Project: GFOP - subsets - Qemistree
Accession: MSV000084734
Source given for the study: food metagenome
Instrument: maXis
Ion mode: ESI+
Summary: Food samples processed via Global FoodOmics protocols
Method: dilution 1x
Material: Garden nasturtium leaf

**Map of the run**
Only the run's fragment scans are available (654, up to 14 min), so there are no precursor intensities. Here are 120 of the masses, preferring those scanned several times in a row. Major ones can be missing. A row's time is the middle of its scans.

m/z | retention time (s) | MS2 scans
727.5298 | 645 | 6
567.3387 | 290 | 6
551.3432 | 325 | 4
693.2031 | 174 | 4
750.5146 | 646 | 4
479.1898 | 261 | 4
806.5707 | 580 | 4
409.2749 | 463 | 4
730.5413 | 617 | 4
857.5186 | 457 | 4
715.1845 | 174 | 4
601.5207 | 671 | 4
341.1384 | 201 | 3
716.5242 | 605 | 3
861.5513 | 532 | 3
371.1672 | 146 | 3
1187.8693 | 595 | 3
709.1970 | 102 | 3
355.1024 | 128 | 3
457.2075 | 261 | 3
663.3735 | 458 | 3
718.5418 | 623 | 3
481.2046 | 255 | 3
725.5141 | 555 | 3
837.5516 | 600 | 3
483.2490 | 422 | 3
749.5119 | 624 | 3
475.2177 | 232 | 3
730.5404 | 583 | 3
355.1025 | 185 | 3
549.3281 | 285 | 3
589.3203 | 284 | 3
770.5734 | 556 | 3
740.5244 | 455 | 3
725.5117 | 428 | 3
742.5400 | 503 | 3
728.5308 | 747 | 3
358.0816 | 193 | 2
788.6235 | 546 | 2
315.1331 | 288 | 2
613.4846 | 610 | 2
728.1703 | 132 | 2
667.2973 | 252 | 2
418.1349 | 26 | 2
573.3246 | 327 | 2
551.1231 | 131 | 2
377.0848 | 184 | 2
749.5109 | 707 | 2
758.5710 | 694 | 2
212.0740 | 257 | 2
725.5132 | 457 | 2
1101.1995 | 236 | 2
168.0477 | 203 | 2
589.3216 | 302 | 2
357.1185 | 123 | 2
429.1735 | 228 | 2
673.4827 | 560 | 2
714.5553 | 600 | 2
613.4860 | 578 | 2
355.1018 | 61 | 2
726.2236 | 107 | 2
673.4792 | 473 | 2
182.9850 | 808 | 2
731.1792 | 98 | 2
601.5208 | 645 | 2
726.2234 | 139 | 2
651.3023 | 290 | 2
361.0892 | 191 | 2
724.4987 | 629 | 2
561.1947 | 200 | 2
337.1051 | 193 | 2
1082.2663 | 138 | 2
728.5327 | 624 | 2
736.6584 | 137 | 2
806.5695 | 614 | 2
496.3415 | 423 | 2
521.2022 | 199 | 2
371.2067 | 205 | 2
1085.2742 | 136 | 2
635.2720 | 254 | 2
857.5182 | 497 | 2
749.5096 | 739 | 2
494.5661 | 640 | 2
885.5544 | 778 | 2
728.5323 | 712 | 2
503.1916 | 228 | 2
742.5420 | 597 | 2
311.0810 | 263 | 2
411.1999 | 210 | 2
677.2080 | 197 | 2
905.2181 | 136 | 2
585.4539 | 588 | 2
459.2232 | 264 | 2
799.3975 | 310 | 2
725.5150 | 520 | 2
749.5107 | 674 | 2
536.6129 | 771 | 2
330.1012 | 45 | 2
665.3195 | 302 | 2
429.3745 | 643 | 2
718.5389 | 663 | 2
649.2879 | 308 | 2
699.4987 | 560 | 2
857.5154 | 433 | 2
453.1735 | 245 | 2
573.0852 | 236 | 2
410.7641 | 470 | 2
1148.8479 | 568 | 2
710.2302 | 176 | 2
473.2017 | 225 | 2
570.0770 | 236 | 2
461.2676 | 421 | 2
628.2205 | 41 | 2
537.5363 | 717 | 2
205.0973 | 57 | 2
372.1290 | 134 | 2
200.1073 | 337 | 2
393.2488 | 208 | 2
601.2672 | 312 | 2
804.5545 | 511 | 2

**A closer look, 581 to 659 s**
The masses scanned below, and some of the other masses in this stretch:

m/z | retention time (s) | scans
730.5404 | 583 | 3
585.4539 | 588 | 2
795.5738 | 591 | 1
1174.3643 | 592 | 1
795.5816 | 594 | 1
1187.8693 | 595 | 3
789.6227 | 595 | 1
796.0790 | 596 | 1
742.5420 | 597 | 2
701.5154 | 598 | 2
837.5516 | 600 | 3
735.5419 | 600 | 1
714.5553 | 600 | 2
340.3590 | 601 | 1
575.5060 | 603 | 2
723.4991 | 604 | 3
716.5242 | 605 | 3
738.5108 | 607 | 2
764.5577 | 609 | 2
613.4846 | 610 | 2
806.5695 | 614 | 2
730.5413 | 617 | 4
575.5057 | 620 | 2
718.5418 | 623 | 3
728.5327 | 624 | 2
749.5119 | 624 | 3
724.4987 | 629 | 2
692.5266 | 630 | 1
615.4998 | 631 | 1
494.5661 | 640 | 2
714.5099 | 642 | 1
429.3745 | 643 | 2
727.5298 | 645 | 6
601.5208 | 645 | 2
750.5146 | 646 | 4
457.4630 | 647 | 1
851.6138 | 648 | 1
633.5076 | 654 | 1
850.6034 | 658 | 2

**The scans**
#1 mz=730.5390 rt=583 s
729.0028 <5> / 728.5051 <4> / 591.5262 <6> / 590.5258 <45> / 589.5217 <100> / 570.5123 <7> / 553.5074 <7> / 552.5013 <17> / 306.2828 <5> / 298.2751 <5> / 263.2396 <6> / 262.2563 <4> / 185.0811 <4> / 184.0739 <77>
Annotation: The ion is C40H77NO8P+.
Peak assignments: 184.0739 C5H15NO4P+; 298.2751 C18H36NO2+; 552.5013 C34H66NO4+; 589.5217 C38H69O4+

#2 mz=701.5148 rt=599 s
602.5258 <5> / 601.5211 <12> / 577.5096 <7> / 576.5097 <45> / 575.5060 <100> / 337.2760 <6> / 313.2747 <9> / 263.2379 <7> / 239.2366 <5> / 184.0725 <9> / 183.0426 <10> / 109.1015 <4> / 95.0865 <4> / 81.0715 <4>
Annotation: [M+H]+ of C39H73O8P; a weak lead is 1-palmitoyl-2-linoleoyl-glycero-3-phosphoethanol, CCCCCC=CCC=CCCCCCCCC(=O)OC(COC(=O)CCCCCCCCCCCCCCC)COP(=O)(O)OCC or something close to it. Likely class: Glycerophospholipids.
Peak assignments: 183.0426 C5H12O5P+; 239.2366 C16H31O+; 263.2379 C18H31O+; 313.2747 C19H37O3+; 575.5060 C37H67O4+; 601.5211 C39H69O4+

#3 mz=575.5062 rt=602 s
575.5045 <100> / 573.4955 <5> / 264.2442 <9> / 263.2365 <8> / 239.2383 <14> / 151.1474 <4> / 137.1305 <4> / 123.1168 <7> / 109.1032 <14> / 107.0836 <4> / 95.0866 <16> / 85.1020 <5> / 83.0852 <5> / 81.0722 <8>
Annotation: Tentative composition C37H67O4+. The call may need more than this one scan.

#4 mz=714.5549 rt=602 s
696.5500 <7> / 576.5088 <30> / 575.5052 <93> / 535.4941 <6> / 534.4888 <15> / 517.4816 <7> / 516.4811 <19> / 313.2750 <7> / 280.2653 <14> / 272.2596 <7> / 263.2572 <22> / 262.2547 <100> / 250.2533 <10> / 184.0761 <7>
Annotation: The ion is C40H76NO9+.

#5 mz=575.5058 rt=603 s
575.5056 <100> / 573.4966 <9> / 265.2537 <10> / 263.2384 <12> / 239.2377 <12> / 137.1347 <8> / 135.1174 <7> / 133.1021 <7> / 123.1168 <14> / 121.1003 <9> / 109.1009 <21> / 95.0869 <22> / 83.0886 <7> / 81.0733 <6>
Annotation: Tentative composition C37H67O4+.
Peak assignments: 109.1009 C8H13+; 123.1168 C9H15+; 133.1021 C10H13+; 135.1174 C10H15+; 239.2377 C16H31O+; 265.2537 C18H33O+; 575.5056 precursor

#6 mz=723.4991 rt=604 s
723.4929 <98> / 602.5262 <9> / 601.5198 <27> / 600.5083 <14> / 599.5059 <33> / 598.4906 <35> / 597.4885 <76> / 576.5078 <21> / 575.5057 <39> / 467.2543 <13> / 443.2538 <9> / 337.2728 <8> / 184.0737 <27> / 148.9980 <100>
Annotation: Tentative composition C41H72O8P+. Another ion of the same compound would help confirm this.
Peak assignments: 337.2728 C21H37O3+; 467.2543 C25H40O6P+; 575.5057 C37H67O4+; 599.5059 C39H67O4+; 601.5198 C39H69O4+; 723.4929 precursor

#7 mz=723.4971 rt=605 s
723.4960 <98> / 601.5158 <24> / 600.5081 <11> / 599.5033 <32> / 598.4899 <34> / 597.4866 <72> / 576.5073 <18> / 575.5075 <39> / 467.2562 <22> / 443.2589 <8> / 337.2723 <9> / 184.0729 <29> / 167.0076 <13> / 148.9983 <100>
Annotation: [M+Na]+ of C39H73O8P; a weak lead is CCCCCC=CCC=CCCCCCCCC(=O)OCC(COP(=O)(O)OCC)OC(=O)CCCCCCCCCCCCCCC or something close to it. Likely class: Glycerophospholipids.
Peak assignments: 148.9983 C2H7NaO4P+; 167.0076 C2H9NaO5P+; 337.2723 C19H38NaO3+; 599.5033 C37H68NaO4+; 601.5158 C37H70NaO4+; 723.4960 precursor

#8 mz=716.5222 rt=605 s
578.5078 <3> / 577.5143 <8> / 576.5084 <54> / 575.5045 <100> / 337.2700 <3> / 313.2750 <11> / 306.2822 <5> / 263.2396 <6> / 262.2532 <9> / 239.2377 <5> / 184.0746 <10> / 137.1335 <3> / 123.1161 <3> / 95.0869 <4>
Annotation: The ion is C39H75NO8P+. This scan alone may not settle the call.
Peak assignments: 239.2377 C16H31O+; 262.2532 C18H32N+; 313.2750 C19H37O3+; 575.5045 C37H67O4+

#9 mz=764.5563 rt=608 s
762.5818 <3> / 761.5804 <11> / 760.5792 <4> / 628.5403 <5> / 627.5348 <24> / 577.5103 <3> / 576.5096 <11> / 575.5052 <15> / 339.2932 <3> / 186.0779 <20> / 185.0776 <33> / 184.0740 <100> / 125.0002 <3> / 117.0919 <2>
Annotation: Level 3: PC O-36:6 | C44H78NO7P | [M+H]+.
Peak assignments: 184.0740 C5H15NO4P+; 575.5052 C37H67O4+; 576.5096 C33H71NO4P+; 627.5348 C41H71O4+

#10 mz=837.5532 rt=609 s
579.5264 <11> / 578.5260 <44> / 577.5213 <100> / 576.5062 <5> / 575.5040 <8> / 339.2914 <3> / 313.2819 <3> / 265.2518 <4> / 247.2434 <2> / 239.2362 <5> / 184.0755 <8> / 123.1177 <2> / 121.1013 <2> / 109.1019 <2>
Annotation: C43H82O13P+; most likely C43H81O13P as [M+H]+. No structure assigned. Likely class: Glycerophospholipids.
Peak assignments: 239.2362 C16H31O+; 265.2518 C18H33O+; 575.5040 C37H67O4+; 577.5213 C37H69O4+

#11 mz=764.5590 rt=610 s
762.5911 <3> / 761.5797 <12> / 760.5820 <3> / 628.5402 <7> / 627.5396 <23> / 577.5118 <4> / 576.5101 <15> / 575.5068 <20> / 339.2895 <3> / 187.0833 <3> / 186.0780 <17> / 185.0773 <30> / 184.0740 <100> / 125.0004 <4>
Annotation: ether phosphatidylcholine; PC O-36:6; C44H78NO7P; [M+H]+.
Peak assignments: 184.0740 C5H15NO4P+; 575.5068 C40H65NO+•; 576.5101 C33H71NO4P+

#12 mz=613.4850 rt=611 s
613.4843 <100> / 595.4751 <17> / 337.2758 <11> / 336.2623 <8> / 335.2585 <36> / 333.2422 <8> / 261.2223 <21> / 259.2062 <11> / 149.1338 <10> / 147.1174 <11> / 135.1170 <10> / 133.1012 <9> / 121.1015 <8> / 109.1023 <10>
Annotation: C39H65O5+; most likely C39H64O5 as [M+H]+. No structure assigned. Likely class: Glycerolipids.
Peak assignments: 121.1015 C9H13+; 133.1012 C10H13+; 135.1170 C10H15+; 147.1174 C11H15+; 259.2062 C18H27O+; 261.2223 C18H29O+; 333.2422 C21H33O3+; 335.2585 C21H35O3+; 595.4751 C39H63O4+ (loss of H2O); 613.4843 precursor

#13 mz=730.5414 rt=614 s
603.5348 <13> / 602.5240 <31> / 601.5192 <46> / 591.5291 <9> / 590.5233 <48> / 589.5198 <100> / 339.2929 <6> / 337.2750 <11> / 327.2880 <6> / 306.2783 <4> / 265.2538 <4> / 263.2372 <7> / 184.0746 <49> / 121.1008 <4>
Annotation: The ion is C40H77NO8P+. Likely class: Glycerophospholipids.
Peak assignments: 263.2372 C18H31O+; 306.2783 C20H36NO+; 337.2750 C21H37O3+; 589.5198 C38H69O4+; 601.5192 C39H69O4+; 603.5348 C39H71O4+

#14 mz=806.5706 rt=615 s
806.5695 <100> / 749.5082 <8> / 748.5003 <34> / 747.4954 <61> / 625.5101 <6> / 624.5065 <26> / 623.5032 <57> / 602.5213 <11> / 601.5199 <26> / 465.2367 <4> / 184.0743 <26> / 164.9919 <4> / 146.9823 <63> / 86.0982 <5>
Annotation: Tentative composition C44H82NNaO8P+.
Peak assignments: 146.9823 C2H5NaO4P+; 164.9919 C2H7NaO5P+; 465.2367 C23H39NaO6P+; 601.5199 C39H69O4+; 747.4954 C41H73NaO8P+ (loss of C3H9N); 748.5003 C41H74NaO8P+•; 749.5082 C41H75NaO8P+ (loss of C3H7N); 806.5695 precursor

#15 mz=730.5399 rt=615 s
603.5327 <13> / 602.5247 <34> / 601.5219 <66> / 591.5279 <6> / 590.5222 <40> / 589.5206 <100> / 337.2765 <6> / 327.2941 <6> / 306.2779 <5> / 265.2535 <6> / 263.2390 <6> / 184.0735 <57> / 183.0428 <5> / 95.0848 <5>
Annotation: The ion is C40H77NO8P+. Likely class: Glycerophospholipids.
Peak assignments: 95.0848 C7H11+; 183.0428 C5H12O5P+; 184.0735 C5H15NO4P+; 265.2535 C18H33O+; 589.5206 C38H69O4+; 601.5219 C39H69O4+; 603.5327 C39H71O4+

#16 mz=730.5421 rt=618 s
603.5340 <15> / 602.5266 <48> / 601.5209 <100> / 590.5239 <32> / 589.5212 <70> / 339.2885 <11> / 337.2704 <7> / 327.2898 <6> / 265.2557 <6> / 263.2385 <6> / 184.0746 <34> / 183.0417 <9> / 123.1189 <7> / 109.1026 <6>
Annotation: The ion is C40H77NO8P+.
Peak assignments: 183.0417 C5H12O5P+; 327.2898 C20H39O3+; 339.2885 C21H39O3+; 589.5212 C38H69O4+; 601.5209 C39H69O4+; 603.5340 C39H71O4+

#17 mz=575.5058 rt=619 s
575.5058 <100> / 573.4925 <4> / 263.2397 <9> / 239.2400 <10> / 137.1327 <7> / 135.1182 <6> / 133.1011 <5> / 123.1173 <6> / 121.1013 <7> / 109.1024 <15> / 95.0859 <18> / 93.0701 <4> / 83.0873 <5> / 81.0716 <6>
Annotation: Tentative composition C37H67O4+. This scan alone may not settle the call.

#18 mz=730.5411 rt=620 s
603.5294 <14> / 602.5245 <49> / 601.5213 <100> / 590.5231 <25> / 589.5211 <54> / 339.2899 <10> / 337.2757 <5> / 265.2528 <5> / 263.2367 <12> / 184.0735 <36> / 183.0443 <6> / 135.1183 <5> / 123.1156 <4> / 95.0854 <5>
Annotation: The ion is C40H77NO8P+.
Peak assignments: 95.0854 C7H11+; 183.0443 C12H7O2+; 184.0735 C5H15NO4P+; 263.2367 C18H31O+; 265.2528 C18H33O+; 339.2899 C21H39O3+; 589.5211 C38H69O4+; 601.5213 C39H69O4+

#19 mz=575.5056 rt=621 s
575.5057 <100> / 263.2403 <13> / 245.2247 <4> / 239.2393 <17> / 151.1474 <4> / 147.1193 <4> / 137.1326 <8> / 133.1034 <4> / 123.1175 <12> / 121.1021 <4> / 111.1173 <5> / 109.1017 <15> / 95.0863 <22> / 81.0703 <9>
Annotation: C37H67O4+; most likely C37H68O5 as [M+H-H2O]+. No structure assigned.
Peak assignments: 81.0703 C6H9+; 95.0863 C7H11+; 109.1017 C8H13+; 111.1173 C8H15+; 121.1021 C9H13+; 123.1175 C9H15+; 137.1326 C10H17+; 151.1474 C11H19+; 575.5057 precursor

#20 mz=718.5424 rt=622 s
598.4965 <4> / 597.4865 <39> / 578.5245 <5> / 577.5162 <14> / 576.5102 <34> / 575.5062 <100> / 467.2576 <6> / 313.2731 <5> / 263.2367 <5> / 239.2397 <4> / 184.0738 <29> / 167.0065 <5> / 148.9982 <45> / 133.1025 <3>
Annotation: The ion is C39H77NO8P+.
Peak assignments: 184.0738 C5H15NO4P+; 263.2367 C18H31O+; 313.2731 C19H37O3+; 575.5062 C37H67O4+; 597.4865 C32H70O7P+

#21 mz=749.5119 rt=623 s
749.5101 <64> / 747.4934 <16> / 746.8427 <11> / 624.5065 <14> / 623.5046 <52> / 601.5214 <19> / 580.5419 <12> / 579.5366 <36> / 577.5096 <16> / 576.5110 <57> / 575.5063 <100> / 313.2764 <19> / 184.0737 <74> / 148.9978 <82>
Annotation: Unknown.

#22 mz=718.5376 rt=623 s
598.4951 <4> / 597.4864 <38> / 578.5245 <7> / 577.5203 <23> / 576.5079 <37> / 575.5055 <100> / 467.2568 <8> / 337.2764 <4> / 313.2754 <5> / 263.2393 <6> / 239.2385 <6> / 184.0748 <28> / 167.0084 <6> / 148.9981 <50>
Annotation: The ion is C39H77NO8P+. Likely class: Glycerophospholipids.
Peak assignments: 313.2754 C19H37O3+; 575.5055 C37H67O4+; 577.5203 C37H69O4+; 597.4864 C32H70O7P+; 598.4951 C35H69NO4P+

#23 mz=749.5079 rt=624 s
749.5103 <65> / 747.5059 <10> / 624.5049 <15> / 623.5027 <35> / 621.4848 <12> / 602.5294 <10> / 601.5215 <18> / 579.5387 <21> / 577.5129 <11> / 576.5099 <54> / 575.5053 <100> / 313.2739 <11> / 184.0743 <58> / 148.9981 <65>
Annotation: Ranked ion formulas (unconfirmed): C38H74N2O10P+ 0.36.

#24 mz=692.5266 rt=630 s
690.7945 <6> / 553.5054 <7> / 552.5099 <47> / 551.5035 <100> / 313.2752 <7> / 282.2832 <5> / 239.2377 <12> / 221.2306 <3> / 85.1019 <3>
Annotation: PE 32:0, C37H74NO8P, [M+H]+; phosphatidylethanolamine by its class-specific fragments.
Peak assignments: 239.2377 C16H31O+; 313.2752 C19H37O3+; 551.5035 C35H67O4+

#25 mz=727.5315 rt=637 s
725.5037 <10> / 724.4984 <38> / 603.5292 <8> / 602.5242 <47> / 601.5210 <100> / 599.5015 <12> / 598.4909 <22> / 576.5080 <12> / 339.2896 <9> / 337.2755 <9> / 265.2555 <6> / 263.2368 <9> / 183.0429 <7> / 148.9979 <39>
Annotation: [M+H]+ of C41H75O8P; a weak lead is CCCCCC=CCC=CCCCCCCCC(=O)OC(COC(=O)CCCCCCCC=CCCCCCCCC)COP(=O)(O)OCC or something close to it.

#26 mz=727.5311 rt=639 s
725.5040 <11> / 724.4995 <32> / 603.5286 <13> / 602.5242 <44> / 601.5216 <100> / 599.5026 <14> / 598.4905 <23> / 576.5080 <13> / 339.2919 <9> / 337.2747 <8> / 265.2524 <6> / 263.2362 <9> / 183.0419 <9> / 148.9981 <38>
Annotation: C41H76O8P+; most likely C41H75O8P as [M+H]+. No structure assigned.

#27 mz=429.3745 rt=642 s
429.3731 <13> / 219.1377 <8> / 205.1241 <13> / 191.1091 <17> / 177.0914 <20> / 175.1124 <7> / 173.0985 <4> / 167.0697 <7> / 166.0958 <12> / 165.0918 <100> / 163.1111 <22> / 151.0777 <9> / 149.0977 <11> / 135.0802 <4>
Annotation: Tentative composition C29H49O2+. This scan alone may not settle the call.
Peak assignments: 135.0802 C9H11O+; 163.1111 C11H15O+; 165.0918 C10H13O2+; 175.1124 C12H15O+; 177.0914 C11H13O2+; 219.1377 C14H19O2+; 429.3731 precursor

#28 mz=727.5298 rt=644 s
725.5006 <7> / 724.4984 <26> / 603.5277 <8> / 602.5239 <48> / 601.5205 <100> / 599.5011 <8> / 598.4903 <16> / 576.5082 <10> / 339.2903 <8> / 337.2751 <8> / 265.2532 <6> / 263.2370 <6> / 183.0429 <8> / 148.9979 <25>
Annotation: [M+H]+ of C41H75O8P; a weak lead is CCCCCC=CCC=CCCCCCCCC(=O)OC(COC(=O)CCCCCCCC=CCCCCCCCC)COP(=O)(O)OCC or something close to it.
Peak assignments: 263.2370 C18H31O+; 265.2532 C18H33O+; 337.2751 C21H37O3+; 339.2903 C21H39O3+; 601.5205 C39H69O4+

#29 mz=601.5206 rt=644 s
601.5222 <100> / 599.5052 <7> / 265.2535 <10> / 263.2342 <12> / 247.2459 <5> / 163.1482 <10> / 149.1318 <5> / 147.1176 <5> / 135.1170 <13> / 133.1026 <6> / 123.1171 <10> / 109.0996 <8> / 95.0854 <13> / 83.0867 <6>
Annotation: C39H69O4+; most likely C39H70O5 as [M+H-H2O]+. No structure assigned. This scan alone may not settle the call.
Peak assignments: 95.0854 C7H11+; 123.1171 C9H15+; 135.1170 C10H15+; 147.1176 C11H15+; 149.1318 C11H17+; 163.1482 C12H19+; 265.2535 C18H33O+; 601.5222 precursor

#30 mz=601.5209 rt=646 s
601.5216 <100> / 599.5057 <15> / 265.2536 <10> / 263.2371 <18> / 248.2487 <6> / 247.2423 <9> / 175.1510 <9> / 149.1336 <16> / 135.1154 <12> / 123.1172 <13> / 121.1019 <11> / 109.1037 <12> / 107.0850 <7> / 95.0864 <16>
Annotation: C39H69O4+; most likely C39H70O5 as [M+H-H2O]+. No structure assigned.

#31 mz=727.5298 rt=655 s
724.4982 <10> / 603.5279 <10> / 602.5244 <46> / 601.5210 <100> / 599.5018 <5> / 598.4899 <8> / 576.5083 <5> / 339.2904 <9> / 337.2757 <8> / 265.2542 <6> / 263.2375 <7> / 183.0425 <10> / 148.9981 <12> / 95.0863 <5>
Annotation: [M+H]+ of C41H75O8P; a weak lead is CCCCCC=CCC=CCCCCCCCC(=O)OC(COC(=O)CCCCCCCC=CCCCCCCCC)COP(=O)(O)OCC or something close to it.
Peak assignments: 95.0863 C7H11+; 183.0425 C5H12O5P+; 263.2375 C18H31O+; 339.2904 C21H39O3+; 599.5018 C39H67O4+; 601.5210 C39H69O4+

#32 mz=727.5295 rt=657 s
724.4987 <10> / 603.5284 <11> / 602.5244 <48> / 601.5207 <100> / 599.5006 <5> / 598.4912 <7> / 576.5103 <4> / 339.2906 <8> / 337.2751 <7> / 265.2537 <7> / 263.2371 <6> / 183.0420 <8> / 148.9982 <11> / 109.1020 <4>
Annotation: [M+H]+ of C41H75O8P; a weak lead is CCCCCC=CCC=CCCCCCCCC(=O)OC(COC(=O)CCCCCCCC=CCCCCCCCC)COP(=O)(O)OCC or something close to it.
Peak assignments: 183.0420 C5H12O5P+; 263.2371 C18H31O+; 265.2537 C18H33O+; 337.2751 C21H37O3+; 339.2906 C21H39O3+; 601.5207 C39H69O4+

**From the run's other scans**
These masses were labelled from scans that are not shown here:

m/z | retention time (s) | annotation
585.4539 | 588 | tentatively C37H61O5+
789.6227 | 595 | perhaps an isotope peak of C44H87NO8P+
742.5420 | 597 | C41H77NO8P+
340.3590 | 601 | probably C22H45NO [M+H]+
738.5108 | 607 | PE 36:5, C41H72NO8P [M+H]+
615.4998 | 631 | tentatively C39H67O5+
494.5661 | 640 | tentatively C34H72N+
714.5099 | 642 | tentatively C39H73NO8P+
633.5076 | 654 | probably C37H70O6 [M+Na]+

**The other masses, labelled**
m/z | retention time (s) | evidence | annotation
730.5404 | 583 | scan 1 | C40H77NO8P+
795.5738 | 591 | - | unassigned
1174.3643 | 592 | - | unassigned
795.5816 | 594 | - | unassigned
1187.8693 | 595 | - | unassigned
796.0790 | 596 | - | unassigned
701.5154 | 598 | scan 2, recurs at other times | tentatively 1-palmitoyl-2-linoleoyl-glycero-3-phosphoethanol or an isomer, C39H73O8P [M+H]+ (perhaps background, or a peak's tail)
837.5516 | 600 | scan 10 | probably C43H81O13P [M+H]+
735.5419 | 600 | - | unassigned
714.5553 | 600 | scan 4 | probably C40H76NO9+
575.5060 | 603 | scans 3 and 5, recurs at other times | tentatively C37H67O4+ (perhaps background, or a peak's tail)
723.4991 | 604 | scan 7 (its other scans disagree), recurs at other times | tentatively CCCCCC=CCC=CCCCCCCCC(=O)OCC(COP(=O)(O)OCC)OC(=O)CCCCCCCCCCCCCCC or an isomer, C39H73O8P [M+Na]+ (perhaps background, or a peak's tail)
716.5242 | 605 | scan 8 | probably C39H75NO8P+
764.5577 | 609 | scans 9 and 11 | PC O-36:6, C44H78NO7P [M+H]+
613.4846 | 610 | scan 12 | probably C39H64O5 [M+H]+
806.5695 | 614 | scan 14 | tentatively C44H82NNaO8P+
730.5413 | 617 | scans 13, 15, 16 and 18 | C40H77NO8P+
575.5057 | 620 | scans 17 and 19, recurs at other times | probably C37H68O5 [M+H-H2O]+ (perhaps background, or a peak's tail)
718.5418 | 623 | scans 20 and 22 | C39H77NO8P+
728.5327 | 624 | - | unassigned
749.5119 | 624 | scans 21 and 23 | unassigned
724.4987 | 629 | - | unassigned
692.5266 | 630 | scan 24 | PE 32:0, C37H74NO8P [M+H]+
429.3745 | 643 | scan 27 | tentatively C29H49O2+
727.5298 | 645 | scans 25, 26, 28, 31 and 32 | tentatively CCCCCC=CCC=CCCCCCCCC(=O)OC(COC(=O)CCCCCCCC=CCCCCCCCC)COP(=O)(O)OCC or an isomer, C41H75O8P [M+H]+
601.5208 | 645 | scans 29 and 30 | probably C39H70O5 [M+H-H2O]+
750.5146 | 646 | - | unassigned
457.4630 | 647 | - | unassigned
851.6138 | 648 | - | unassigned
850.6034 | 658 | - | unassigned